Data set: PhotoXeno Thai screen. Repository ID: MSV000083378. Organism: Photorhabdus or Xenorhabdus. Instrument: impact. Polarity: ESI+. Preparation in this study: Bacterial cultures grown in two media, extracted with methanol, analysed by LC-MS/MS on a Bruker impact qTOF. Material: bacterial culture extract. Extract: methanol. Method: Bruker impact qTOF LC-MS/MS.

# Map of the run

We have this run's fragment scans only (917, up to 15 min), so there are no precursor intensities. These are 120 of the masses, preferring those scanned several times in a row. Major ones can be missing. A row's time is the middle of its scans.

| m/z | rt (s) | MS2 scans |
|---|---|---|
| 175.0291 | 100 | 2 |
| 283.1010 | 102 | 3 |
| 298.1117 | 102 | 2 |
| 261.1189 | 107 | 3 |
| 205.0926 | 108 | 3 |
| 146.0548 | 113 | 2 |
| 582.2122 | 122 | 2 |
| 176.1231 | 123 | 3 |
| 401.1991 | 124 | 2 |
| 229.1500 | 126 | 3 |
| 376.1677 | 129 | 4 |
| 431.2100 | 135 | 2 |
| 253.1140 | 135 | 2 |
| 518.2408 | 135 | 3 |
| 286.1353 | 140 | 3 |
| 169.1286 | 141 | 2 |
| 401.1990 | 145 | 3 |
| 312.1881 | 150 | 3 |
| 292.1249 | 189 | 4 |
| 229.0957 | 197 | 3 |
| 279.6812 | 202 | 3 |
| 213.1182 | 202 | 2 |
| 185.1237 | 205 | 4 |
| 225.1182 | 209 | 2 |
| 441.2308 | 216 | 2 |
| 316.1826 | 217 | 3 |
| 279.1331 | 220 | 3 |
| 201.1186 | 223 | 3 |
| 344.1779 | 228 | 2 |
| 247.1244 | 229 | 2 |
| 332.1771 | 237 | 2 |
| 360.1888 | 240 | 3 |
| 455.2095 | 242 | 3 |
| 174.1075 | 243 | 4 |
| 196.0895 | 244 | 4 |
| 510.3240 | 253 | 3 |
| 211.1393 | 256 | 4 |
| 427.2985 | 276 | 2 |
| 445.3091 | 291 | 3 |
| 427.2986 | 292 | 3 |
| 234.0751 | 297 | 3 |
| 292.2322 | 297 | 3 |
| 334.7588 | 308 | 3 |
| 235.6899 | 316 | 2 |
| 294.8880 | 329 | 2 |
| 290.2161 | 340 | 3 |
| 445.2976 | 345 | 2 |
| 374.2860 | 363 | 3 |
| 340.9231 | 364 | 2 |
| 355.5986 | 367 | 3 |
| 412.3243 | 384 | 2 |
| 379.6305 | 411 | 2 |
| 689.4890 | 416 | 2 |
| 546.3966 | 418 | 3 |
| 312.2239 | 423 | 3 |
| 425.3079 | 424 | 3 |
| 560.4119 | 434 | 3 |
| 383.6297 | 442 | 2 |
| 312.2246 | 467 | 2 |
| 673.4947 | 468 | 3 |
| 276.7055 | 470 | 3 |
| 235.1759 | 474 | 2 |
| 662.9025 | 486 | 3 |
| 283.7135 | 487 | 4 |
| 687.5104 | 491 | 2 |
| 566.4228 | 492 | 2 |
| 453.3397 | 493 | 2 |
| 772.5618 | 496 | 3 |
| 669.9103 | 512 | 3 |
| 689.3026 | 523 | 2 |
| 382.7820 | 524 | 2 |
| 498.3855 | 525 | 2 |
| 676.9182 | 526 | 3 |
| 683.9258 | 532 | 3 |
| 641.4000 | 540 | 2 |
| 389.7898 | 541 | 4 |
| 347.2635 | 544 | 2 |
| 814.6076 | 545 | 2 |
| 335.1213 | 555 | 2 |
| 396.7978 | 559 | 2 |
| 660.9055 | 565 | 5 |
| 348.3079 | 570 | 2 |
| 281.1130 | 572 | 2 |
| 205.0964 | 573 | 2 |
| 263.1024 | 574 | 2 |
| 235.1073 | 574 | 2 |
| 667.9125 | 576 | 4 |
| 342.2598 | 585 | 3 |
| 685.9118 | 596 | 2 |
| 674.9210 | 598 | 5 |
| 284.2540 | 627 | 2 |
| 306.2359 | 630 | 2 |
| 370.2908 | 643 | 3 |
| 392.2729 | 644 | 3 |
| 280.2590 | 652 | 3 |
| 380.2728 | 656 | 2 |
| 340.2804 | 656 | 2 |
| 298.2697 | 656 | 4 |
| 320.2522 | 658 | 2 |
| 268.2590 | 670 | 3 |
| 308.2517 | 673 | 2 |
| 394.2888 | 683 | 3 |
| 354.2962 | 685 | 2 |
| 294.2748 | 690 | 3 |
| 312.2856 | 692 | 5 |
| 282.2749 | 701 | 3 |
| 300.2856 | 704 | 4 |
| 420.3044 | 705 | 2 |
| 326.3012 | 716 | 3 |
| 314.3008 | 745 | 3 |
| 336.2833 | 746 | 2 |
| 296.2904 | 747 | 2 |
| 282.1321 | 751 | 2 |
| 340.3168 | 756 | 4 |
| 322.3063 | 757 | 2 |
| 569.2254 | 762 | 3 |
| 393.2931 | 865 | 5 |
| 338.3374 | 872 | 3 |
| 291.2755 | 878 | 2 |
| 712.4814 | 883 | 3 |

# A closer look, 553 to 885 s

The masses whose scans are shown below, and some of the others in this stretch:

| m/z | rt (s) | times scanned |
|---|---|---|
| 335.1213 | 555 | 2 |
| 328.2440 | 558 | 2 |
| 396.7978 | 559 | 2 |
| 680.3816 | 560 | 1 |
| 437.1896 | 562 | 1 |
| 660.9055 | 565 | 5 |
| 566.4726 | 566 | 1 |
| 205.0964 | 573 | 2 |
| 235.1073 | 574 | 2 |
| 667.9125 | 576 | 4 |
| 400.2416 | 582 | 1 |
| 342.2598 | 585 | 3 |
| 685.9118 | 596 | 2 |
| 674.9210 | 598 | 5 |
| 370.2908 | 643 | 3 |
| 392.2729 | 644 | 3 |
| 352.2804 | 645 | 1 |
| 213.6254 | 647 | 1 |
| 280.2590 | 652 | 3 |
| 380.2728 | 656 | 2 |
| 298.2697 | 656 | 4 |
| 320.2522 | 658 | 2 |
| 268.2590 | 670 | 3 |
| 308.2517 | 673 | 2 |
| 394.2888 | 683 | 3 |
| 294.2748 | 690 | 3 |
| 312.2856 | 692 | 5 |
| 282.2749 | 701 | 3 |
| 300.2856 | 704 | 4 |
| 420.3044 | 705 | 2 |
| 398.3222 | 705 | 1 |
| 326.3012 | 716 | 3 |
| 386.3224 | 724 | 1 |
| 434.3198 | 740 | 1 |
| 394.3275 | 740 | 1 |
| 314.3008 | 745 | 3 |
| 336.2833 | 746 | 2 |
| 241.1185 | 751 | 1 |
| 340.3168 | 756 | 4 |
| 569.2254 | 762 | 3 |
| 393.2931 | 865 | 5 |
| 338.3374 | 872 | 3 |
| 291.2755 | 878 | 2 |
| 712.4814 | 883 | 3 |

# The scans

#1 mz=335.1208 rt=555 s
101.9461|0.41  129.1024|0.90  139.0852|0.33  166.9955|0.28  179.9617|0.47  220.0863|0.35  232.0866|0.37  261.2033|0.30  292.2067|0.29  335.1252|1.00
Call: Tentative composition C16H19N2O6+. This scan alone may not settle the call. Some main peaks are unassigned, so the spectrum may be mixed.

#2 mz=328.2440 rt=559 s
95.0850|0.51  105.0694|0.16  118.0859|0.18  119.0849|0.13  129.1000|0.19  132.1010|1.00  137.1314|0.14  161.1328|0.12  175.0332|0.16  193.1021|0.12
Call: Tentative composition C18H34NO4+. This scan alone may not settle the call. Estimated probability 0.77.
Annotated peaks: 95.0850: C7H11+ | 105.0694: C8H9+ | 118.0859: C5H12NO2+ | 119.0849: C9H11+ | 132.1010: C6H14NO2+ (loss of C12H20O2) | 137.1314: C10H17+ (loss of C8H17NO4) | 161.1328: C12H17+

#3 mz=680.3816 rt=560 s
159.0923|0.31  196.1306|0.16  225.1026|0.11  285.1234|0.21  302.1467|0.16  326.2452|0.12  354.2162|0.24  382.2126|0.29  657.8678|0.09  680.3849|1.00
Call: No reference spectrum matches. No confident formula.

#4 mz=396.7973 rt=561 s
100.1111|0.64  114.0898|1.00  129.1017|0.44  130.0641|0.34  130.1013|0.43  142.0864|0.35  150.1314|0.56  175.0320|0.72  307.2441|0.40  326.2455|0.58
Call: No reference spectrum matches. No confident formula. Small ions: 100.1111 C6H14N+.

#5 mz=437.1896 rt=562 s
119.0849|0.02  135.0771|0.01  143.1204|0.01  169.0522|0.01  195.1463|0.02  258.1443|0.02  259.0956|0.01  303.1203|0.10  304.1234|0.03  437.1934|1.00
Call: Ion C24H30NaO6+, likely [M+Na]+ of C24H30O6; structure open. This scan alone may not settle the call. Estimated probability 0.87.
Annotated peaks: 119.0849: C9H11+ | 135.0771: C7H12NaO+ | 437.1934: C24H30NaO6+ (precursor)
Structure candidates for C24H30O6 [M+Na]+, most likely first: 0.19 Dimethyldibenzylidene sorbitol, Cc1ccc(C2OC3COC(c4ccc(C)c(C)c4)OC3C(C(O)CO)O2)cc1C | 0.04 CCc1ccc(C2OC3COC(c4ccc(CC)cc4)OC3C(C(O)CO)O2)cc1 | 0.04 Cc1ccc(C2OC3COC(c4ccc(C)cc4C)OC3C(C(O)CO)O2)c(C)c1 | 0.03 Cc1ccc(C2OCC(C3OC(c4ccc(C)c(C)c4)OC3C(O)CO)O2)cc1C | 0.70 other

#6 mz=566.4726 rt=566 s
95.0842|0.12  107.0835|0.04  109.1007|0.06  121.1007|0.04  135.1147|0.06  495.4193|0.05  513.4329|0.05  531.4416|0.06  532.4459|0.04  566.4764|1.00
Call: Tentative composition C34H64NO5+. Estimated probability 0.59.
Annotated peaks: 95.0842: C7H11+ | 107.0835: C8H11+ | 109.1007: C8H13+ | 121.1007: C9H13+ | 135.1147: C10H15+ | 495.4193: C34H55O2+ | 513.4329: C34H57O3+ (loss of 2 H2O + NH3) | 531.4416: C34H59O4+ (loss of H2O + NH3) | 566.4764: C34H64NO5+ (precursor)

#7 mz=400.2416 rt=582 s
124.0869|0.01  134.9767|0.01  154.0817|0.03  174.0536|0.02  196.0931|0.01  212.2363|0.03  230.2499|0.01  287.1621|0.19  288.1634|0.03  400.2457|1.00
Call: Ion C22H35NNaO4+, likely [M+Na]+ of C22H35NO4; structure open. Estimated probability 0.90. Class: Carboxylic acids and derivatives. Another ion of the same compound would help confirm this.
Annotated peaks: 154.0817: C6H13NNaO2+ | 196.0931: C8H15NNaO3+ | 212.2363: C14H30N+ (loss of C8H5NaO4) | 400.2457: C22H35NNaO4+ (precursor)

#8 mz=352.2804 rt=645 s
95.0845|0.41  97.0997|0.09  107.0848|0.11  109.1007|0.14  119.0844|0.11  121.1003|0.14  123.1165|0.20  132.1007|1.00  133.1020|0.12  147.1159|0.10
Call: Composition C21H38NO3+; not identified further. Estimated probability 0.94.
Annotated peaks: 95.0845: C7H11+ | 97.0997: C7H13+ | 107.0848: C8H11+ | 109.1007: C8H13+ | 119.0844: C9H11+ | 121.1003: C9H13+ | 123.1165: C9H15+ | 132.1007: C6H14NO2+ | 147.1159: C11H15+

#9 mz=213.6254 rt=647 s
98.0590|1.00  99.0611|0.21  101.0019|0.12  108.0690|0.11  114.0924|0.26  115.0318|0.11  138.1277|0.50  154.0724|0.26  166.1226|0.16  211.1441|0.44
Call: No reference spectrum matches. No confident formula.

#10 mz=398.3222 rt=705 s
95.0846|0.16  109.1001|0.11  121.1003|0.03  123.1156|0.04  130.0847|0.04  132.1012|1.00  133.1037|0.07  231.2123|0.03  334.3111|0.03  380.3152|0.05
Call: Composition C23H44NO4+; not identified further. Estimated probability 0.94. Class: Carboxylic acids and derivatives.
Annotated peaks: 95.0846: C7H11+ | 109.1001: C8H13+ | 132.1012: C6H14NO2+ | 380.3152: C23H42NO3+ (loss of H2O)

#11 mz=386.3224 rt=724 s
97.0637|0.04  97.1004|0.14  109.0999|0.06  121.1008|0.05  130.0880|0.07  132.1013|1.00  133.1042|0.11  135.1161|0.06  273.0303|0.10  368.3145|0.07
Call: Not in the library, but it fragments like 3-hydroxyhexadecanoyl glycine (CCCCCCCCCCCCCC(O)CC(=O)NCC(=O)O) offset by +56.0626 = +C4H8. That gives C22H43NO4 ([M+H]+). Treat the relationship as a lead only.
Annotated peaks: 97.0637: C6H9O+ | 97.1004: C7H13+ | 109.0999: C8H13+ | 121.1008: C9H13+ | 132.1013: C6H14NO2+ | 135.1161: C10H15+ | 368.3145: C22H42NO3+ (loss of H2O)

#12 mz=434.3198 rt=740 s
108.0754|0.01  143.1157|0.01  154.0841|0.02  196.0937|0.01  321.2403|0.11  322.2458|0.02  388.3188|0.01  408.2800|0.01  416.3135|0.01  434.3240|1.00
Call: Ion C24H45NNaO4+, likely [M+Na]+ of C24H45NO4; structure open. Estimated probability 0.96. Class: Carboxylic acids and derivatives.
Annotated peaks: 388.3188: C23H43NNaO2+ (loss of CH2O2) | 416.3135: C24H43NNaO3+ (loss of H2O) | 434.3240: C24H45NNaO4+ (precursor)

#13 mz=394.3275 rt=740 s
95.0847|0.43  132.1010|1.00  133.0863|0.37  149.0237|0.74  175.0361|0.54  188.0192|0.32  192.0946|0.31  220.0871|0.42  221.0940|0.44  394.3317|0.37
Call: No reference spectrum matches. No confident formula.

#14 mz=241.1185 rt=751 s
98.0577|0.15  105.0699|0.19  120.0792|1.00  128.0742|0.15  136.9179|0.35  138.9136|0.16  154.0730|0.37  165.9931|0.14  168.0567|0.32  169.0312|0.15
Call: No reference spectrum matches. No confident formula.

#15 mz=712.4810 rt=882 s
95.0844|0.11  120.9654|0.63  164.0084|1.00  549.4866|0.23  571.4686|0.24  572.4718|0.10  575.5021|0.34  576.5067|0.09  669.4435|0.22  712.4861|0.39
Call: Ion C37H72NNaO8P+, likely [M+Na]+ of C37H72NO8P; structure open. Estimated probability 0.93. Class: Glycerophospholipids.
Annotated peaks: 571.4686: C35H64NaO4+ (loss of C2H8NO4P) | 575.5021: C35H68NaO4+ (loss of C2H4NO4P) | 669.4435: C35H67NaO8P+ (loss of C2H5N) | 712.4861: C37H72NNaO8P+ (precursor)

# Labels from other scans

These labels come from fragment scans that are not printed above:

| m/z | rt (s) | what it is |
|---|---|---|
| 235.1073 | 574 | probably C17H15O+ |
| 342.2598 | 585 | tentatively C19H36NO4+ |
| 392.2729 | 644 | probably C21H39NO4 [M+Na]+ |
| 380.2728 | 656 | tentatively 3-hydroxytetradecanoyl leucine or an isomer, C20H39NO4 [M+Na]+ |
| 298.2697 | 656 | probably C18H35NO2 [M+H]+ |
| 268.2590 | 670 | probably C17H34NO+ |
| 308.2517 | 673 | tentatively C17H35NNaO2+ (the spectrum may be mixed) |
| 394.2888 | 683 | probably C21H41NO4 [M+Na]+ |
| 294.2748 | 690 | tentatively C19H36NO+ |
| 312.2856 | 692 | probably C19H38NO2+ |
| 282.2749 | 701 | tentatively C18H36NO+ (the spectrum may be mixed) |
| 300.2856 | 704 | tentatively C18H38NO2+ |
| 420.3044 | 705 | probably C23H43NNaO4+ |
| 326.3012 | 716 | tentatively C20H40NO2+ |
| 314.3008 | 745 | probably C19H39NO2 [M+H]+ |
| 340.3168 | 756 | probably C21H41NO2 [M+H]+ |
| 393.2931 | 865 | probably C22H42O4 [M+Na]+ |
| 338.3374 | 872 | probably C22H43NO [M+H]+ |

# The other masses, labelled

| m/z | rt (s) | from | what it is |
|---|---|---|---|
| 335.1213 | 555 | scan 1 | tentatively C16H19N2O6+ (the spectrum may be mixed) |
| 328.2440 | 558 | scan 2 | tentatively C18H34NO4+ |
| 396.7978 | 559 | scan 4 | unknown |
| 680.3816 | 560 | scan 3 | unknown |
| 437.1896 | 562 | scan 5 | probably C24H30O6 [M+Na]+ |
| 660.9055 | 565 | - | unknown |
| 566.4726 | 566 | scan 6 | tentatively C34H64NO5+ |
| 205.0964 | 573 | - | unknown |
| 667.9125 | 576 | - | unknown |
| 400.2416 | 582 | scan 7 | probably C22H35NO4 [M+Na]+ |
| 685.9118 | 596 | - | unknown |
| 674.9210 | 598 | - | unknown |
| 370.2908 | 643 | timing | probably [M+H]+ of the molecule that gives 392.2729 (C21H39NO4) |
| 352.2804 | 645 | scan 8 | C21H38NO3+ |
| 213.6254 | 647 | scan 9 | unknown |
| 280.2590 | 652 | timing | probably [M+H-H2O]+ of the molecule that gives 298.2697 (C18H35NO2) |
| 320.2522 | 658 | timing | probably [M+Na]+ of the molecule that gives 298.2697 (C18H35NO2) |
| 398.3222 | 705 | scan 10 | C23H44NO4+ |
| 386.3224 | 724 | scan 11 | probably C22H43NO4 [M+H]+ |
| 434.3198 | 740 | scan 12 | probably C24H45NO4 [M+Na]+ |
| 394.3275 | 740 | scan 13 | unknown |
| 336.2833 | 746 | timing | probably [M+Na]+ of the molecule that gives 314.3008 (C19H39NO2) |
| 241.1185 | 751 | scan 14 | unknown |
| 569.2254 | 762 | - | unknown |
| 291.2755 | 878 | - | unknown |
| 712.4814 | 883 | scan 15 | probably C37H72NO8P [M+Na]+ |

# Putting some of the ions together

- At 644 s, 2 masses probably come from one molecule, C21H39NO4: 392.2729 [M+Na]+ and 370.2908 [M+H]+.
- At 656 s, 3 masses probably come from one molecule, C18H35NO2: 298.2697 [M+H]+, 320.2522 [M+Na]+ and 280.2590 [M+H-H2O]+.
- At 745 s, 2 masses probably come from one molecule, C19H39NO2: 314.3008 [M+H]+ and 336.2833 [M+Na]+.